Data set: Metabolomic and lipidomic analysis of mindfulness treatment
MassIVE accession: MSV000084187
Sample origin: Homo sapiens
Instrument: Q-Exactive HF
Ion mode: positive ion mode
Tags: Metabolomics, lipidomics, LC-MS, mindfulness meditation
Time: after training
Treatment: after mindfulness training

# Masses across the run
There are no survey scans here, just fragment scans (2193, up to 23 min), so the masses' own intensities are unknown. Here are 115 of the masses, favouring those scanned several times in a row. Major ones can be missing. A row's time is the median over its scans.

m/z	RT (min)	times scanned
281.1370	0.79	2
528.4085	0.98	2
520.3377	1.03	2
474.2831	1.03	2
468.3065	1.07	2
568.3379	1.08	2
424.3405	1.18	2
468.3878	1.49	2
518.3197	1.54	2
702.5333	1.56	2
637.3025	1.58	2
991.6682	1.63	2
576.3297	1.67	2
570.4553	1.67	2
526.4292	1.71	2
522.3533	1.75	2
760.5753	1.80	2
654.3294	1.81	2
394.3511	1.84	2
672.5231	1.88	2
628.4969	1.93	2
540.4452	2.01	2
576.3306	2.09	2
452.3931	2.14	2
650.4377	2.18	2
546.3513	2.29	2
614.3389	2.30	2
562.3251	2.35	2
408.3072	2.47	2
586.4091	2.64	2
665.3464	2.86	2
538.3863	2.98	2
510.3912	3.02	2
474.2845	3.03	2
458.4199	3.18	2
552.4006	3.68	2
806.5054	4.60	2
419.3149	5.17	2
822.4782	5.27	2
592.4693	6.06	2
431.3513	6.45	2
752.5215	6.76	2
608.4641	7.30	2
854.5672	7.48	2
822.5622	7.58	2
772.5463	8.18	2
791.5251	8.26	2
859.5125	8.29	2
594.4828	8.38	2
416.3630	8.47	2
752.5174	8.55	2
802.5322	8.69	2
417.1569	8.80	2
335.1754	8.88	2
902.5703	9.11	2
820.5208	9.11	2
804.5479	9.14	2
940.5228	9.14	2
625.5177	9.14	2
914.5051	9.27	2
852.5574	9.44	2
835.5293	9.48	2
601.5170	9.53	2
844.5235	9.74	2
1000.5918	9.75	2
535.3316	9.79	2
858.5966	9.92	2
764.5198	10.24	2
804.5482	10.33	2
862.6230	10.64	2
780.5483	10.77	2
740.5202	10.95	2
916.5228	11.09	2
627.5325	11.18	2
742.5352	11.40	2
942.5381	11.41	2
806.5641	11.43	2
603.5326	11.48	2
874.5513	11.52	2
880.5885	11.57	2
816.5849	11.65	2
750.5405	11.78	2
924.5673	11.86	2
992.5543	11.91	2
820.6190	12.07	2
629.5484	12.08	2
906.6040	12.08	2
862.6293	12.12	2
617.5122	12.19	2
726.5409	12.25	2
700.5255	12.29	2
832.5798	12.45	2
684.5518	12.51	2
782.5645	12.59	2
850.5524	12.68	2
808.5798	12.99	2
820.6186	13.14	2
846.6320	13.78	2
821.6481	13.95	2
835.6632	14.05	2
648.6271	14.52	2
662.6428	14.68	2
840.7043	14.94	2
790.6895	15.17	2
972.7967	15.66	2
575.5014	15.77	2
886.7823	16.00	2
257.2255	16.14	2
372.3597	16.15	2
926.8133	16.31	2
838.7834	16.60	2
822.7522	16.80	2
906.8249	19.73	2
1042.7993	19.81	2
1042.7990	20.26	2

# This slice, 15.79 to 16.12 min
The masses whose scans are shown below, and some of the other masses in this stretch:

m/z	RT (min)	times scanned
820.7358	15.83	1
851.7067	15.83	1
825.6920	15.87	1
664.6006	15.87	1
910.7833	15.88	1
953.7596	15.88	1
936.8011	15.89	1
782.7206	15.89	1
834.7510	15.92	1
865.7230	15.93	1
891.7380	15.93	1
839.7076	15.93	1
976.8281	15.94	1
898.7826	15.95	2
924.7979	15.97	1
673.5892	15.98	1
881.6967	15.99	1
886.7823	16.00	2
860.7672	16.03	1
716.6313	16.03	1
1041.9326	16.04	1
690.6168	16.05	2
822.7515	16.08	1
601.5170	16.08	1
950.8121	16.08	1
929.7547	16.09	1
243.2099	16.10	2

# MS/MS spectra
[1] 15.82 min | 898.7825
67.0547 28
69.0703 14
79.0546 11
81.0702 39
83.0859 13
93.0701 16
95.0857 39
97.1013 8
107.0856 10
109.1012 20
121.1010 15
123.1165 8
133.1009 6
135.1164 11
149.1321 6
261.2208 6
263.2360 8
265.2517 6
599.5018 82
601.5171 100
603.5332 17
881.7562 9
Assigned product ions: 601.5171 C39H69O4+, 599.5018 C39H67O4+, 81.0702 C6H9+. [M+NH4]+ of TG 54:5, C57H100O6 (rule-based lipid annotation).

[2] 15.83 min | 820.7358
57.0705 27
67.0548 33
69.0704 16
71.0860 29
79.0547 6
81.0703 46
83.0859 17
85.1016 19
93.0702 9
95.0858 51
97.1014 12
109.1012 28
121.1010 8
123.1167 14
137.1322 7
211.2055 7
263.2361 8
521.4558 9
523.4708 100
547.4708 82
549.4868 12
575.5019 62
Assigned ions: 575.5019 C37H67O4+, 547.4708 C35H63O4+, 523.4708 C33H63O4+, 95.0858 C7H11+. [M+NH4]+ of TG 48:2, C51H94O6 (rule-based lipid annotation).

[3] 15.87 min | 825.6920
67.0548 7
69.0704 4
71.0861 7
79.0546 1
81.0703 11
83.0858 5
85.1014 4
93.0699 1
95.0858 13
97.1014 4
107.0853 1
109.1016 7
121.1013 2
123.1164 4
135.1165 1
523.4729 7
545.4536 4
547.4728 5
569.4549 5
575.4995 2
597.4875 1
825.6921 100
Elutes with scan 2, and together they fit one molecule, C51H94O6, as [M+NH4]+ there and [M+Na]+ here. So this ion is probably C51H94NaO6+.

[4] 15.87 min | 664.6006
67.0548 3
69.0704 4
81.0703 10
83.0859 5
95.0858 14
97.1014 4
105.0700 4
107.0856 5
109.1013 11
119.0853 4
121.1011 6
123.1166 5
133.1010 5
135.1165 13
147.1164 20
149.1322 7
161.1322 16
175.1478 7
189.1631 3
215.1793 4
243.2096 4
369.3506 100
Fragments: 369.3506 C27H45+, 161.1322 C12H17+, 147.1164 C11H15+, 135.1165 C10H15+, 109.1013 C8H13+, 95.0858 C7H11+. [M+NH4]+ of CE 18:3, C45H74O2 (rule-based lipid annotation).

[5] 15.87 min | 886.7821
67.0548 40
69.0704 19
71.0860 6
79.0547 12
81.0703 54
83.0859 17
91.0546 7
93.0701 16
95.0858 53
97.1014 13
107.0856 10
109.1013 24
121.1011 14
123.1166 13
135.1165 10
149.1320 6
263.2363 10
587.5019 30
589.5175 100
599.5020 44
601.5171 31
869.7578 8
Fragment formulas: 599.5020 C39H67O4+, 589.5175 C38H69O4+, 95.0858 C7H11+, 81.0703 C6H9+. [M+NH4]+ of TG 53:4, C56H100O6 (rule-based lipid annotation).

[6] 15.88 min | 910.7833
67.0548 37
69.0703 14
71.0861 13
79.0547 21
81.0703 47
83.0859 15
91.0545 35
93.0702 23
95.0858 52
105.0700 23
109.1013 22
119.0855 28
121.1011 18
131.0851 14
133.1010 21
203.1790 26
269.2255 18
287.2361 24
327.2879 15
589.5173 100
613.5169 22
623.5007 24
Assigned ions: 589.5173 C38H69O4+, 119.0855 C9H11+, 95.0858 C7H11+, 91.0545 C7H7+, 81.0703 C6H9+, 67.0548 C5H7+. Level 3: TG 55:6 | C58H100O6 | [M+NH4]+.

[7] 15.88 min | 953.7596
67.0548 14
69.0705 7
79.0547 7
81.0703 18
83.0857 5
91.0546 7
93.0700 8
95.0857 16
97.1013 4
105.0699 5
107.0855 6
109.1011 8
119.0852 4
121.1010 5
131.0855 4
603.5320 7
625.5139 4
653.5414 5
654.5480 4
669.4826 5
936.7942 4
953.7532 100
Best ion formula, uncertain: C61H102NaO6+.

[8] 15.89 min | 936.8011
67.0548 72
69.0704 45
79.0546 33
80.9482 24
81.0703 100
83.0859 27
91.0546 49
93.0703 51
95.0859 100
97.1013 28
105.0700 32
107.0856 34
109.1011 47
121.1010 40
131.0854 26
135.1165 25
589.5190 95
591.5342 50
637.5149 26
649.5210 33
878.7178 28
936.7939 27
Fragment formulas: 95.0859 C7H11+, 81.0703 C6H9+. triacylglycerol; TG 57:7; C60H102O6; [M+NH4]+.

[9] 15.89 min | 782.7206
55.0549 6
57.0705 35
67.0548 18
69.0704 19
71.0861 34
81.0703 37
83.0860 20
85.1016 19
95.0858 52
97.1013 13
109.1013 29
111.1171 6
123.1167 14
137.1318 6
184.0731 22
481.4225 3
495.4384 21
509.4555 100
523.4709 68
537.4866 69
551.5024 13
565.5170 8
Fragments: 537.4866 C34H65O4+, 523.4709 C33H63O4+, 509.4555 C32H61O4+. triacylglycerol; TG 45:0; C48H92O6; [M+NH4]+. Only the total of carbons and double bonds is known.

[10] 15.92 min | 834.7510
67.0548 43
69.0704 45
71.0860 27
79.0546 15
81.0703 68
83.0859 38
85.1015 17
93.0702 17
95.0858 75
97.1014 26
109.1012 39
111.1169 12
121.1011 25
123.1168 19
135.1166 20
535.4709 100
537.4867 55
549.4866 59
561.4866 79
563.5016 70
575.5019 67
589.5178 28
Fragments: 561.4866 C36H65O4+, 535.4709 C34H63O4+, 95.0858 C7H11+. Lipid: TG 49:2 (C52H96O6, [M+NH4]+).

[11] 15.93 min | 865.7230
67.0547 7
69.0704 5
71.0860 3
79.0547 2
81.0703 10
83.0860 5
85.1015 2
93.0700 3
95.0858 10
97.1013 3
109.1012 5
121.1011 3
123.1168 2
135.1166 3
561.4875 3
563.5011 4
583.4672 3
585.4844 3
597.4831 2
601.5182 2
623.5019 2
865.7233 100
Assigned product ions: 95.0858 C7H11+, 83.0860 C6H11+, 81.0703 C6H9+, 67.0547 C5H7+. Likely formula C54H98O6 ([M+Na]+, ion C54H98NaO6+). (p = 0.93) Likely class: Glycerolipids.

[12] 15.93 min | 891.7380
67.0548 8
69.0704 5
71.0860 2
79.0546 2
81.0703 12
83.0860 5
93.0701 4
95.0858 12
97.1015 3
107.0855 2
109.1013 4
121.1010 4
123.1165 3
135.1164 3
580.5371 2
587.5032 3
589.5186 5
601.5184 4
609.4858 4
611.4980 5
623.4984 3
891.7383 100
Comes out with scan 5, and together they fit one molecule, C56H100O6, as [M+NH4]+ there and [M+Na]+ here. The ion is then C56H100NaO6+.

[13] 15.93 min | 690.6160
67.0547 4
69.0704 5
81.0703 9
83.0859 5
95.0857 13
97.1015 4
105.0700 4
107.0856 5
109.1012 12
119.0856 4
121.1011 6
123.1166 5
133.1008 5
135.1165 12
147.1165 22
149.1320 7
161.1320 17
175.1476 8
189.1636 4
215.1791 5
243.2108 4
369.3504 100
Fragment formulas: 369.3504 C27H45+, 147.1165 C11H15+. CE 20:4, C47H76O2, [M+NH4]+; cholesteryl ester by its class-specific fragments.

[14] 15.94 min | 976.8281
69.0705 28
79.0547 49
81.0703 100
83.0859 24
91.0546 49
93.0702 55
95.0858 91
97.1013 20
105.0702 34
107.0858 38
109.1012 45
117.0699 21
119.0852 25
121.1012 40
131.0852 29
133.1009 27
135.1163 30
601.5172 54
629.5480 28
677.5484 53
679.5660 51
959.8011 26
Assigned product ions: 95.0858 C7H11+, 81.0703 C6H9+. [M+NH4]+ of TG 60:8, C63H106O6 (rule-based lipid annotation). Only the total of carbons and double bonds is known.

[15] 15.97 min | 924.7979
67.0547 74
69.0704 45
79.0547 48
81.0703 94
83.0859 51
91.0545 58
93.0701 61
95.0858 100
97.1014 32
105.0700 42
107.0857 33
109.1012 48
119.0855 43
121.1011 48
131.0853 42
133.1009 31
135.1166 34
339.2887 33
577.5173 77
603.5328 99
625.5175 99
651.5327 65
Fragments: 625.5175 C41H69O4+, 603.5328 C39H71O4+, 577.5173 C37H69O4+, 95.0858 C7H11+, 81.0703 C6H9+, 67.0547 C5H7+. triacylglycerol; TG 56:6; C59H102O6; [M+NH4]+.

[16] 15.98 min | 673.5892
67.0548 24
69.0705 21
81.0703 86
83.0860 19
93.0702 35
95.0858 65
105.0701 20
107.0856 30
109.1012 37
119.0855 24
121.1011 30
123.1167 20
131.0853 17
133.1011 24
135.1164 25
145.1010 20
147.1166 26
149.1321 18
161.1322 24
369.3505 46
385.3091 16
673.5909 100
Assigned ions: 369.3505 C27H45+, 121.1011 C9H13+, 109.1012 C8H13+, 95.0858 C7H11+, 93.0702 C7H9+, 81.0703 C6H9+. Probably CE 20:4, C47H76O2, as [M+H]+. (p = 0.84)

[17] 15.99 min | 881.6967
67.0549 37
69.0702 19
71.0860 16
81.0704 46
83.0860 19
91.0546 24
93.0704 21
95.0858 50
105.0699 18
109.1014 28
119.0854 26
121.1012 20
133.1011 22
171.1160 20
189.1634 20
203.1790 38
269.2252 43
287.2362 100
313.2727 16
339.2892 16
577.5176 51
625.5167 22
Elutes with scan 11, and the two masses fit one molecule, C54H98O6, as [M+Na]+ there and [M+K]+ here. That would make the ion C54H98KO6+.

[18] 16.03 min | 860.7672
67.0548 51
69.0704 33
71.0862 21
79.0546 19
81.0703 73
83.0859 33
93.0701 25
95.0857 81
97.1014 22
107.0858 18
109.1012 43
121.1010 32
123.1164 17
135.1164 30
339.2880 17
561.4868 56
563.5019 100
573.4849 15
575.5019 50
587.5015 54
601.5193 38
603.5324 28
Assigned ions: 563.5019 C36H67O4+, 561.4868 C36H65O4+, 95.0857 C7H11+, 81.0703 C6H9+. Lipid: TG 51:3 (C54H98O6, [M+NH4]+). Only the total of carbons and double bonds is known.

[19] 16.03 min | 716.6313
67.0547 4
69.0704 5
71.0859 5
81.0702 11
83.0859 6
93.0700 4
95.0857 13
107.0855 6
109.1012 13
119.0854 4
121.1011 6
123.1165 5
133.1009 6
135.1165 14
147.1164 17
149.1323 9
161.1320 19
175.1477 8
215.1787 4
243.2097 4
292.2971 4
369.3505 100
Peaks explained: 369.3505 C27H45+, 161.1320 C12H17+, 147.1164 C11H15+, 135.1165 C10H15+. [M+NH4]+ of CE 22:5, C49H78O2 (rule-based lipid annotation).

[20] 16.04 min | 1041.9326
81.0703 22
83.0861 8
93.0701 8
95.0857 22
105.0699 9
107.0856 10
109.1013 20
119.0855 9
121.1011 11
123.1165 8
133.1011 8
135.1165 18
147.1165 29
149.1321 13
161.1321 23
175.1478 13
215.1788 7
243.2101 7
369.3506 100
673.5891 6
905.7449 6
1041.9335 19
Fragments with one fitting formula: 161.1321 C12H17+, 147.1165 C11H15+, 109.1013 C8H13+, 95.0857 C7H11+, 81.0703 C6H9+. No formula scored well. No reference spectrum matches.

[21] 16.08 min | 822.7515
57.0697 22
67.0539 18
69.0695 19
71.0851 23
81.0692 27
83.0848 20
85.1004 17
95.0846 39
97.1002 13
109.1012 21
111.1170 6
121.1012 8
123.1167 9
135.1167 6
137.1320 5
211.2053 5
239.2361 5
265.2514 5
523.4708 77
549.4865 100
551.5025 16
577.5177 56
Fragments: 577.5177 C37H69O4+, 549.4865 C35H65O4+, 523.4708 C33H63O4+. [M+NH4]+ of TG 48:1, C51H96O6 (rule-based lipid annotation).

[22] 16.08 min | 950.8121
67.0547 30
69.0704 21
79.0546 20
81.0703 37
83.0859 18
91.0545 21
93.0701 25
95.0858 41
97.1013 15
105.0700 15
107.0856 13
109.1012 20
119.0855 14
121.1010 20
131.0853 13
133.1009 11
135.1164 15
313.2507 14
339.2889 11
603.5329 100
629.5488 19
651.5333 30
Fragments: 651.5333 C43H71O4+, 603.5329 C39H71O4+, 95.0858 C7H11+, 81.0703 C6H9+. [M+NH4]+ of TG 58:7, C61H104O6 (rule-based lipid annotation).

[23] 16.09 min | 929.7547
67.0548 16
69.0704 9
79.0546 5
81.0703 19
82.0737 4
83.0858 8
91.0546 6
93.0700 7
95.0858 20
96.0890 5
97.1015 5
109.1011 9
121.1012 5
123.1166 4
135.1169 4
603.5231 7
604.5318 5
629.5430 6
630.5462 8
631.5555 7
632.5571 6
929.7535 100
Best ion formula, uncertain: C59H102NaO6+.

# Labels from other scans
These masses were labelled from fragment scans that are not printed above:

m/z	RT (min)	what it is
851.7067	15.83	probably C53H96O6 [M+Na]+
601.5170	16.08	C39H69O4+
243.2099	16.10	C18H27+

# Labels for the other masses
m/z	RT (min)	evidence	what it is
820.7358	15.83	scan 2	TG 48:2, C51H94O6 [M+NH4]+
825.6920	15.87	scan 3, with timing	probably [M+Na]+ of the molecule that gives 820.7358 (TG 48:2)
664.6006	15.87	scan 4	CE 18:3, C45H74O2 [M+NH4]+
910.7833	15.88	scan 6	TG 55:6, C58H100O6 [M+NH4]+
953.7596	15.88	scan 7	tentatively C61H102NaO6+
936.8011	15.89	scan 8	TG 57:7, C60H102O6 [M+NH4]+
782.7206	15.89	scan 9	TG 45:0, C48H92O6 [M+NH4]+
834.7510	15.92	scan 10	TG 49:2, C52H96O6 [M+NH4]+
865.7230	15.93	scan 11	probably C54H98O6 [M+Na]+
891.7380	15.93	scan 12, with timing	probably [M+Na]+ of the molecule that gives 886.7823 (TG 53:4)
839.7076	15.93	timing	probably [M+Na]+ of the molecule that gives 834.7510 (TG 49:2)
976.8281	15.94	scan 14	TG 60:8, C63H106O6 [M+NH4]+
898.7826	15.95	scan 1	TG 54:5, C57H100O6 [M+NH4]+
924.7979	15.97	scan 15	TG 56:6, C59H102O6 [M+NH4]+
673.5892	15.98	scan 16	likely CE 20:4, C47H76O2 [M+H]+
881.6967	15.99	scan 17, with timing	probably [M+K]+ of the molecule that gives 860.7672 (TG 51:3)
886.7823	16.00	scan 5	TG 53:4, C56H100O6 [M+NH4]+
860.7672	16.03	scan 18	TG 51:3, C54H98O6 [M+NH4]+
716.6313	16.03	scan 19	CE 22:5, C49H78O2 [M+NH4]+
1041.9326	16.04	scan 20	not assigned
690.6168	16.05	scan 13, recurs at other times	CE 20:4, C47H76O2 [M+NH4]+ (perhaps background, or a peak's tail)
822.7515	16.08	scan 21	TG 48:1, C51H96O6 [M+NH4]+
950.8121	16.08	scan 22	TG 58:7, C61H104O6 [M+NH4]+
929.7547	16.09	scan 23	tentatively C59H102NaO6+

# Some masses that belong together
- At 15.83 min, 2 masses probably come from one molecule, TG 48:2 (C51H94O6): 820.7358 [M+NH4]+ and 825.6920 [M+Na]+.
- At 15.92 min, 2 masses probably come from one molecule, TG 49:2 (C52H96O6): 834.7510 [M+NH4]+ and 839.7076 [M+Na]+.
- At 16.00 min, 2 masses probably come from one molecule, TG 53:4 (C56H100O6): 886.7823 [M+NH4]+ and 891.7380 [M+Na]+.
- At 16.03 min, 2 masses probably come from one molecule, TG 51:3 (C54H98O6): 860.7672 [M+NH4]+ and 881.6967 [M+K]+.